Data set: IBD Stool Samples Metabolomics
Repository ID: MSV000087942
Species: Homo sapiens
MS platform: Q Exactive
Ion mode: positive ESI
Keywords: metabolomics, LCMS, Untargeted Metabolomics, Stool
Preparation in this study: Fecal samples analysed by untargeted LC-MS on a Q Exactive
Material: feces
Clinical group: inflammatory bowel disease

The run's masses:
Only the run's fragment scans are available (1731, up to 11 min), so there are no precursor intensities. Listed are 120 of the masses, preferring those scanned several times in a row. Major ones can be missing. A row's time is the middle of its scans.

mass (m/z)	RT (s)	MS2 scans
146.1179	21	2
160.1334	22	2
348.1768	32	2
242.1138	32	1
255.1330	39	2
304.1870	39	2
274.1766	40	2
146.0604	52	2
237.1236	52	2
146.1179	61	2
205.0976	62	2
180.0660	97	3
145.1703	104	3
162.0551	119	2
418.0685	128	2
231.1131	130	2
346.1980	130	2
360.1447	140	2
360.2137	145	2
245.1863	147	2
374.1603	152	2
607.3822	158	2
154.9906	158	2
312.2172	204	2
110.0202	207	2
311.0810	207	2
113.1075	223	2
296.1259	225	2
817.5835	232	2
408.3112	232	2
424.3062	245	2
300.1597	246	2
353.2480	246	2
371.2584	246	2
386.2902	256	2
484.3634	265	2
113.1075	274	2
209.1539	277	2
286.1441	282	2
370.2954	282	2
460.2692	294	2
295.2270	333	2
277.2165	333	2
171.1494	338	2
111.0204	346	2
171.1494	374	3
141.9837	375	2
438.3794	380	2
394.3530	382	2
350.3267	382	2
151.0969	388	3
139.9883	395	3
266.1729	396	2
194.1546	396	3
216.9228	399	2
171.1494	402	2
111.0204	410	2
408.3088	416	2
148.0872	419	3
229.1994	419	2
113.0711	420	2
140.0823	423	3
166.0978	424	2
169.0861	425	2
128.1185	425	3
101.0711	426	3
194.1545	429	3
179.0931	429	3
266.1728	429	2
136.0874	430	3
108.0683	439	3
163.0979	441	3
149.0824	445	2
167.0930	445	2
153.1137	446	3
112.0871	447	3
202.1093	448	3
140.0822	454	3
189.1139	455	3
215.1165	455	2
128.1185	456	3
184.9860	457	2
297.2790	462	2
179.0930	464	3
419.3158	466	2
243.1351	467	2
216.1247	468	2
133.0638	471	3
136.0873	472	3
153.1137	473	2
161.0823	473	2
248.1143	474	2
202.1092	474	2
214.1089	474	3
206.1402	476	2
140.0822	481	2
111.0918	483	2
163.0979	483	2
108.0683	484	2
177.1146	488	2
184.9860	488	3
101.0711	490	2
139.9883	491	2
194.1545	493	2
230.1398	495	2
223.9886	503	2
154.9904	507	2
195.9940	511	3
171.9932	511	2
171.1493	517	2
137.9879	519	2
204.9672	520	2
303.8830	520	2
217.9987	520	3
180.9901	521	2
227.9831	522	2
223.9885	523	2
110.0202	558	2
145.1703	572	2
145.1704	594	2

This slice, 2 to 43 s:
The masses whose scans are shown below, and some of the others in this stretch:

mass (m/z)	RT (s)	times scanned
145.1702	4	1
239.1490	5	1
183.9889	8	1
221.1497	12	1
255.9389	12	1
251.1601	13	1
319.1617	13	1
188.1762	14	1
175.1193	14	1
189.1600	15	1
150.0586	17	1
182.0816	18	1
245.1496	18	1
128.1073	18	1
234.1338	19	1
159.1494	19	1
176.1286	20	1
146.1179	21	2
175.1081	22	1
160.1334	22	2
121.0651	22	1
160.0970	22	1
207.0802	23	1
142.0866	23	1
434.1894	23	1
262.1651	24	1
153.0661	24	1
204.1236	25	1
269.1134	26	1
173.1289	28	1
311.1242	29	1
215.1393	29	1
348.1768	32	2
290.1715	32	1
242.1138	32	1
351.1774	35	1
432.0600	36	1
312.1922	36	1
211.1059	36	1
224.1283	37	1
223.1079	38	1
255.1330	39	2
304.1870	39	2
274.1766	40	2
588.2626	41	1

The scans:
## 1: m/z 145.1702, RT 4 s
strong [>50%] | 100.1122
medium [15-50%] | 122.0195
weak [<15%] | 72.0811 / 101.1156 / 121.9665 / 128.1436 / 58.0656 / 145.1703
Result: Ion C8H21N2+, likely [M+H]+ of C8H20N2; structure open. Class: Organonitrogen compounds.
Peak assignments: 145.1703 C8H21N2+ precursor; 128.1436 C8H18N+; 100.1122 C6H14N+; 72.0811 C4H10N+

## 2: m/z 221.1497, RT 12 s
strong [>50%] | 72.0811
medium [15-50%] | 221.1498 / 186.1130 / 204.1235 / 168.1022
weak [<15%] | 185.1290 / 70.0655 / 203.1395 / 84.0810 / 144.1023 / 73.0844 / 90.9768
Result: Ion C9H21N2O4+, likely [M+H]+ of C9H20N2O4; structure open. Class: Organooxygen compounds.
Chance of each structure for C9H20N2O4 [M+H]+: 0.18 NCCCCNCC(=O)C(O)C(O)CO (in silico); 0.07 2-(4-aminobutylamino)oxane-3,4,5-triol, NCCCCNC1OCC(O)C(O)C1O; 0.75 not listed
Peak assignments: 221.1498 C9H21N2O4+ precursor; 204.1235 C9H18NO4+; 203.1395 C9H19N2O3+; 186.1130 C9H16NO3+; 185.1290 C9H17N2O2+; 168.1022 C9H14NO2+; 144.1023 C7H14NO2+; 84.0810 C5H10N+; 72.0811 C4H10N+; 70.0655 C4H8N+

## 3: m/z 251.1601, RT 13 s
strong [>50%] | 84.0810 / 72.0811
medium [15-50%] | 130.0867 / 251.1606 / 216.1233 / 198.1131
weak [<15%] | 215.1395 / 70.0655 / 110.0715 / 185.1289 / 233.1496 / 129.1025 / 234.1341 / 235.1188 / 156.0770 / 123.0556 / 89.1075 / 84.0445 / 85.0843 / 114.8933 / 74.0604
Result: Ion C10H23N2O5+, likely [M+H]+ of C10H22N2O5; structure open. Class: Organooxygen compounds.
Chance of each structure for C10H22N2O5 [M+H]+: 0.05 NCCCCNCC(=O)C(O)C(O)C(O)CO (in silico); 0.04 NCCCCNCC1(O)OC(CO)C(O)C1O (in silico); 0.03 NCCCCNCC1(O)OCC(O)C(O)C1O (in silico); 0.88 not listed
Peak assignments: 251.1606 C10H23N2O5+ precursor; 234.1341 C10H20NO5+; 233.1496 C10H21N2O4+; 216.1233 C10H18NO4+; 215.1395 C10H19N2O3+; 198.1131 C10H16NO3+; 185.1289 C9H17N2O2+; 130.0867 C6H12NO2+; 129.1025 C6H13N2O+; 84.0810 C5H10N+; 72.0811 C4H10N+; 70.0655 C4H8N+

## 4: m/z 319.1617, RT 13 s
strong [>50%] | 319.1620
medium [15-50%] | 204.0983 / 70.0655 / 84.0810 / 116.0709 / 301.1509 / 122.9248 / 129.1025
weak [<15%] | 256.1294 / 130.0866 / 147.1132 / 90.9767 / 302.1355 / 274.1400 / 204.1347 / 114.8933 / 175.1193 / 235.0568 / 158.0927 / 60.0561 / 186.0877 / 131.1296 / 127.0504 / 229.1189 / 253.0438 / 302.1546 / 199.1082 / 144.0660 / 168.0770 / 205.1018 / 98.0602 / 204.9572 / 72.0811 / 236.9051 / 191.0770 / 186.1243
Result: Ion C12H23N4O6+, likely [M+H]+ of C12H22N4O6; structure open. Class: Carboxylic acids and derivatives.
Chance of each structure for C12H22N4O6 [M+H]+: 0.42 Imidazolone A, NC(CCCN=C1NC(=O)C(CC(O)C(O)CO)N1)C(=O)O; 0.13 CC1(O)NC(=NCCCC(N)C(=O)O)NC(C)(C(=O)O)C1O; 0.06 NC1=NC(CC(O)C(O)CO)C(=O)N1CCCC(N)C(=O)O; 0.05 N=C1NC(=O)C(CC(O)C(O)CO)N1CCCC(N)C(=O)O; 0.34 not listed
Peak assignments: 319.1620 C12H23N4O6+ precursor; 302.1355 C12H20N3O6+; 301.1509 C12H21N4O5+; 274.1400 C11H20N3O5+; 256.1294 C11H18N3O4+; 229.1189 C10H17N2O4+; 204.1347 C8H18N3O3+; 204.0983 C7H14N3O4+; 199.1082 C9H15N2O3+; 191.0770 C5H11N4O4+; 186.1243 C8H16N3O2+; 186.0877 C7H12N3O3+; 175.1193 C6H15N4O2+; 168.0770 C7H10N3O2+; 158.0927 C6H12N3O2+; 147.1132 C6H15N2O2+; 144.0660 C6H10NO3+; 131.1296 C5H15N4+; 130.0866 C6H12NO2+; 129.1025 C6H13N2O+; 127.0504 C5H7N2O2+; 116.0709 C5H10NO2+; 98.0602 C5H8NO+; 84.0810 C5H10N+; 72.0811 C4H10N+; 70.0655 C4H8N+

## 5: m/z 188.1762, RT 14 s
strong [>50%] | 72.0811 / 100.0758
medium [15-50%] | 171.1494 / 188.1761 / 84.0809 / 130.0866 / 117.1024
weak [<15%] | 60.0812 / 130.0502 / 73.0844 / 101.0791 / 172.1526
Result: C9H21N3O, seen as [M+H]+. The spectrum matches N1-Acetylspermidine, C(CCCN)NCCCNC(C)=O (MSI level 2). Belongs to Organic acids and derivatives > Carboximidic acids and derivatives.
Peak assignments: 188.1761 C9H22N3O+ precursor; 171.1494 C9H19N2O+; 117.1024 C5H13N2O+; 100.0758 C5H10NO+; 84.0809 C5H10N+; 72.0811 C4H10N+

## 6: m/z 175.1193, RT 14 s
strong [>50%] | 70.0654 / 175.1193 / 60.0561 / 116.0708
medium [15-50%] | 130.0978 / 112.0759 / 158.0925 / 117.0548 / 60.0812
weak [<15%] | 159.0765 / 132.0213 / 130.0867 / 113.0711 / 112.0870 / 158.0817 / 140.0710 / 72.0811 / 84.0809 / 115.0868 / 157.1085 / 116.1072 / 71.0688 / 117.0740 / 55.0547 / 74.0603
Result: Tentative: Arginine (C6H14N4O2, [M+H]+), C(=N)(N)NCCCC(N)C(=O)O, or a close isomer. Belongs to Carboxylic acids and derivatives.
Peak assignments: 175.1193 C6H15N4O2+ precursor; 158.0925 C6H12N3O2+; 157.1085 C6H13N4O+; 130.0978 C5H12N3O+; 116.0708 C5H10NO2+; 115.0868 C5H11N2O+; 113.0711 C5H9N2O+; 112.0870 C5H10N3+; 72.0811 C4H10N+; 70.0654 C4H8N+

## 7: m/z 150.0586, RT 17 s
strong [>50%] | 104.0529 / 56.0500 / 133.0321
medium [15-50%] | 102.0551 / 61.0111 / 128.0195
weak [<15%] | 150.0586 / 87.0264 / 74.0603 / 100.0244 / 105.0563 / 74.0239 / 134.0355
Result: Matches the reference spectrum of Methionine. Formula C5H11NO2S, ion [M+H]+, structure CSCCC(N)C(=O)O. (Organic acids and derivatives / Carboxylic acids and derivatives).
Peak assignments: 150.0586 C5H12NO2S+ precursor; 133.0321 C5H9O2S+; 104.0529 C4H10NS+; 102.0551 C4H8NO2+; 87.0264 C4H7S+; 74.0603 C3H8NO+; 74.0239 C2H4NO2+; 61.0111 C2H5S+; 56.0500 C3H6N+

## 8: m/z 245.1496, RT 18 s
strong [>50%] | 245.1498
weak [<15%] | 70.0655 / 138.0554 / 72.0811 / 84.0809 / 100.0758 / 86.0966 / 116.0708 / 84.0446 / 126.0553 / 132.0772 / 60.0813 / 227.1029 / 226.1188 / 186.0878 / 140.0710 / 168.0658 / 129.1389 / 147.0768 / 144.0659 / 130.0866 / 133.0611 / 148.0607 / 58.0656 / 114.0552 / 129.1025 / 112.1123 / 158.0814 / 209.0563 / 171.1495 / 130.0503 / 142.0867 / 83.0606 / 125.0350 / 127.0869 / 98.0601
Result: The ion is C11H21N2O4+. Class: Carboxylic acids and derivatives.
Peak assignments: 245.1498 C11H21N2O4+ precursor; 171.1495 C9H19N2O+; 168.0658 C8H10NO3+; 158.0814 C7H12NO3+; 148.0607 C5H10NO4+; 147.0768 C5H11N2O3+; 144.0659 C6H10NO3+; 142.0867 C7H12NO2+; 140.0710 C7H10NO2+; 133.0611 C4H9N2O3+; 130.0866 C6H12NO2+; 130.0503 C5H8NO3+; 129.1389 C7H17N2+; 129.1025 C6H13N2O+; 127.0869 C6H11N2O+; 126.0553 C6H8NO2+; 125.0350 C5H5N2O2+; 116.0708 C5H10NO2+; 114.0552 C5H8NO2+; 112.1123 C7H14N+; 100.0758 C5H10NO+; 98.0601 C5H8NO+; 86.0966 C5H12N+; 84.0809 C5H10N+; 84.0446 C4H6NO+; 83.0606 C4H7N2+; 72.0811 C4H10N+; 70.0655 C4H8N+; 60.0813 C3H10N+; 58.0656 C3H8N+

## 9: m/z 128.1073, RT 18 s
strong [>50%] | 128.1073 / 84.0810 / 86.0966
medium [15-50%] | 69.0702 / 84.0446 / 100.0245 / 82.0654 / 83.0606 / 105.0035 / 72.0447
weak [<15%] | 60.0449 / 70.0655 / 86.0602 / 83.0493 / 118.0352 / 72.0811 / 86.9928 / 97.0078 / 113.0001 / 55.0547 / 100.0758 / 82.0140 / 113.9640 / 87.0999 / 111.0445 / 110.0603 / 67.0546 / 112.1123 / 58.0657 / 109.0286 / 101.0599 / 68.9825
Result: The ion is C7H14NO+.
Peak assignments: 128.1073 C7H14NO+ precursor; 100.0758 C5H10NO+; 86.0966 C5H12N+; 86.0602 C4H8NO+; 84.0810 C5H10N+; 84.0446 C4H6NO+; 83.0493 C5H7O+; 82.0654 C5H8N+; 72.0811 C4H10N+; 72.0447 C3H6NO+; 70.0655 C4H8N+; 69.0702 C5H9+; 60.0449 C2H6NO+; 55.0547 C4H7+

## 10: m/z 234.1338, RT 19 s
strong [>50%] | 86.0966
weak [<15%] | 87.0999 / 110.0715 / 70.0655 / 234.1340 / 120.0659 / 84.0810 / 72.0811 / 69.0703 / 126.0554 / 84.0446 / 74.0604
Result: Ion C10H20NO5+, likely [M+H]+ of C10H19NO5; structure open. Class: Carboxylic acids and derivatives.
Peak assignments: 234.1340 C10H20NO5+ precursor; 120.0659 C4H10NO3+; 86.0966 C5H12N+; 84.0810 C5H10N+; 72.0811 C4H10N+; 70.0655 C4H8N+; 69.0703 C5H9+

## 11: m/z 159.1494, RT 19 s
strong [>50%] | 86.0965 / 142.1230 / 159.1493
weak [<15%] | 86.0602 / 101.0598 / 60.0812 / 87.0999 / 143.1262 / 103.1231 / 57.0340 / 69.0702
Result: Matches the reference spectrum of C3:0 Cadaverine. Formula C8H18N2O, ion [M+H]+, structure CCC(=O)NCCCCCN.
Peak assignments: 159.1493 C8H19N2O+ precursor; 142.1230 C8H16NO+; 103.1231 C5H15N2+; 86.0965 C5H12N+; 86.0602 C4H8NO+; 69.0702 C5H9+; 60.0812 C3H10N+; 57.0340 C3H5O+

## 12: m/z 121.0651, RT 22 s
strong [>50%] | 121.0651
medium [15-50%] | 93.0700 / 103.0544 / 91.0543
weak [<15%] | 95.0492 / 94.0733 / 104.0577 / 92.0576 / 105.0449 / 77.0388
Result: The ion is C8H9O+.
Peak assignments: 121.0651 C8H9O+ precursor; 103.0544 C8H7+; 95.0492 C6H7O+; 93.0700 C7H9+; 91.0543 C7H7+

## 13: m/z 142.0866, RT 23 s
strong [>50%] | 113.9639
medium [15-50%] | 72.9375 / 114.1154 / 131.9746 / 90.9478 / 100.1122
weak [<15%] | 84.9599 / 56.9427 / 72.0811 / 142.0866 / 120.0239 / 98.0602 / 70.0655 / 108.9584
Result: Best ion formula, uncertain: C7H12NO2+. Some main peaks are unassigned, so the spectrum may be mixed.

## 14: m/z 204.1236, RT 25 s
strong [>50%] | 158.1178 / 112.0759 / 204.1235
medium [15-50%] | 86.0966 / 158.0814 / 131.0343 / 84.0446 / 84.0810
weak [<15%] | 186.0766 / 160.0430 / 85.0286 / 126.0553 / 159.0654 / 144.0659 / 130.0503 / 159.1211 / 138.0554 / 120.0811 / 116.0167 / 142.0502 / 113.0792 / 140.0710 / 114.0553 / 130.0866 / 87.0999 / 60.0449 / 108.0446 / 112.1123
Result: The ion is C9H18NO4+. Class: Carboxylic acids and derivatives. A better scan would help confirm this.
Peak assignments: 204.1235 C9H18NO4+ precursor; 159.0654 C7H11O4+; 158.1178 C8H16NO2+; 158.0814 C7H12NO3+; 144.0659 C6H10NO3+; 142.0502 C6H8NO3+; 140.0710 C7H10NO2+; 138.0554 C7H8NO2+; 131.0343 C5H7O4+; 130.0503 C5H8NO3+; 126.0553 C6H8NO2+; 120.0811 C8H10N+; 112.0759 C6H10NO+; 86.0966 C5H12N+; 85.0286 C4H5O2+; 84.0810 C5H10N+; 84.0446 C4H6NO+

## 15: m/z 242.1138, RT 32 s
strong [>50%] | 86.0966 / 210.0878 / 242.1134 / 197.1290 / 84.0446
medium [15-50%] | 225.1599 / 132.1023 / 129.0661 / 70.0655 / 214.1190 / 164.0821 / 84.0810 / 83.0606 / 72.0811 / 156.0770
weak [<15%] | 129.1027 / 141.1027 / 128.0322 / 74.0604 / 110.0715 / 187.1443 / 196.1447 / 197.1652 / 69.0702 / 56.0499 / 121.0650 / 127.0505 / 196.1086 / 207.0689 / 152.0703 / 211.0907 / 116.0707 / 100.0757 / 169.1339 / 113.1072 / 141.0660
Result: Best ion formula, uncertain: C10H16N3O4+. Another ion of the same compound would help confirm this.
Peak assignments: 242.1134 C10H16N3O4+ precursor; 214.1190 C9H16N3O3+; 210.0878 C9H12N3O3+; 196.1086 C9H14N3O2+; 164.0821 C8H10N3O+; 156.0770 C6H10N3O2+; 152.0703 C8H10NO2+; 141.1027 C7H13N2O+; 141.0660 C6H9N2O2+; 132.1023 C6H14NO2+; 129.1027 C6H13N2O+; 129.0661 C5H9N2O2+; 127.0505 C5H7N2O2+; 121.0650 C8H9O+; 116.0707 C5H10NO2+; 113.1072 C6H13N2+; 110.0715 C5H8N3+; 100.0757 C5H10NO+; 86.0966 C5H12N+; 84.0810 C5H10N+; 84.0446 C4H6NO+; 83.0606 C4H7N2+; 74.0604 C3H8NO+; 72.0811 C4H10N+; 70.0655 C4H8N+; 69.0702 C5H9+; 56.0499 C3H6N+

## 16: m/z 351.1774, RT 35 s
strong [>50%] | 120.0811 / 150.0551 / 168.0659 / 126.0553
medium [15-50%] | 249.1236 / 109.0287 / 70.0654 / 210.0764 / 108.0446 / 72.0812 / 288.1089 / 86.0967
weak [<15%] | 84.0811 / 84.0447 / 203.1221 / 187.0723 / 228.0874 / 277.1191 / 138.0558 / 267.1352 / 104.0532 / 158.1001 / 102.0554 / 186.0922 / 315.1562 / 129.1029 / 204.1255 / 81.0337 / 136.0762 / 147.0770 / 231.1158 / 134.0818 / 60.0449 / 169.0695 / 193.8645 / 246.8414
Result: Ion C14H27N2O8+, likely [M+H]+ of C14H26N2O8; structure open. A better scan would help confirm this.
Peak assignments: 315.1562 C14H23N2O6+; 288.1089 C12H18NO7+; 267.1352 C13H19N2O4+; 249.1236 C13H17N2O3+; 187.0723 C7H11N2O4+; 186.0922 C12H12NO+; 168.0659 C8H10NO3+; 150.0551 C8H8NO2+; 147.0770 C5H11N2O3+; 138.0558 C7H8NO2+; 136.0762 C8H10NO+; 134.0818 C5H12NO3+; 129.1029 C6H13N2O+; 126.0553 C6H8NO2+; 120.0811 C8H10N+; 109.0287 C6H5O2+; 108.0446 C6H6NO+; 102.0554 C4H8NO2+; 86.0967 C5H12N+; 84.0811 C5H10N+; 84.0447 C4H6NO+; 81.0337 C5H5O+; 72.0812 C4H10N+; 70.0654 C4H8N+; 60.0449 C2H6NO+

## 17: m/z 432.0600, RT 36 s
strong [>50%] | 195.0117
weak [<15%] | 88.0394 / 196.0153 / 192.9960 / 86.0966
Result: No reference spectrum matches. No formula scored well. By mass alone: 88.0394 C3H6NO2+, 86.0966 C5H12N+.

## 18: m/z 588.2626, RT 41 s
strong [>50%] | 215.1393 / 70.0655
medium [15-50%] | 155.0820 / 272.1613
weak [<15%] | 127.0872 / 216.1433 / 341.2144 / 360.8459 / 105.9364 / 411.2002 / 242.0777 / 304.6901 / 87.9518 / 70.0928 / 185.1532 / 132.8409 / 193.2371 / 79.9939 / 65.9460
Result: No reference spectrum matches. No formula scored well. By mass alone: 155.0820 C7H11N2O2+, 127.0872 C6H11N2O+, 70.0655 C4H8N+. Often a marker: 70.0655 (proline immonium); isomers are possible.

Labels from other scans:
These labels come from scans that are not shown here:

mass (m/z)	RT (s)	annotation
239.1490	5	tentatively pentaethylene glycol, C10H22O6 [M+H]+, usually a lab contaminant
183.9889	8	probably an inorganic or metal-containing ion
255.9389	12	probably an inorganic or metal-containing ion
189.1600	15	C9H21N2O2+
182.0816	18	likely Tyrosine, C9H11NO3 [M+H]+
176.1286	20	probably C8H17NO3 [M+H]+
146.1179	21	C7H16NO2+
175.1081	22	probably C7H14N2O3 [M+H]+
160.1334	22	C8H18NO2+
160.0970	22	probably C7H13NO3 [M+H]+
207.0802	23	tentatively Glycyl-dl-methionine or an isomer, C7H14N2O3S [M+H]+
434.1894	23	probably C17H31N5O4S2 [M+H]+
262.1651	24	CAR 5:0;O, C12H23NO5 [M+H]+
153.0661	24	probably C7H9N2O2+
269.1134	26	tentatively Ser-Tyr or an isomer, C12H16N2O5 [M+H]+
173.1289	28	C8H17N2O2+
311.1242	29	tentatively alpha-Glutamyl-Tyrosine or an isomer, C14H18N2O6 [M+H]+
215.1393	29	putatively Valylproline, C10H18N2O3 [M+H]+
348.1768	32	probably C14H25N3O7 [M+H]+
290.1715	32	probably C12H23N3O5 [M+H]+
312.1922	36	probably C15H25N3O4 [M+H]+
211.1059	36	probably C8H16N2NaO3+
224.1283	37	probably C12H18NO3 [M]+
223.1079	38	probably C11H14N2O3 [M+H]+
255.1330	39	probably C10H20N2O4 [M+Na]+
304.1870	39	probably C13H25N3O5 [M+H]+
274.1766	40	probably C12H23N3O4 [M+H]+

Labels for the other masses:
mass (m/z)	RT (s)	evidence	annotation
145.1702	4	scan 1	probably C8H20N2 [M+H]+
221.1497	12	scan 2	probably C9H20N2O4 [M+H]+
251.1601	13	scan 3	probably C10H22N2O5 [M+H]+
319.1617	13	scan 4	probably C12H22N4O6 [M+H]+
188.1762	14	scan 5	putatively N1-Acetylspermidine, C9H21N3O [M+H]+
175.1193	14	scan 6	tentatively Arginine or an isomer, C6H14N4O2 [M+H]+
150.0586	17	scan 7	putatively Methionine, C5H11NO2S [M+H]+
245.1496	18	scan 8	C11H21N2O4+
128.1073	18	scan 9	C7H14NO+
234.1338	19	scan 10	probably C10H19NO5 [M+H]+
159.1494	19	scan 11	putatively C3:0 Cadaverine, C8H18N2O [M+H]+
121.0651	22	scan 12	C8H9O+
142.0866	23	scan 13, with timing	probably [M+H-H2O]+ of the molecule that gives 160.0970 (C7H13NO3)
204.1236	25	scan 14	probably C9H18NO4+
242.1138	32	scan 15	tentatively C10H16N3O4+
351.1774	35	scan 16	probably C14H26N2O8 [M+H]+
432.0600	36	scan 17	unknown
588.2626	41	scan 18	unknown

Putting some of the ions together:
- At 22 s, 2 masses probably come from one molecule, C7H13NO3: 160.0970 [M+H]+ and 142.0866 [M+H-H2O]+.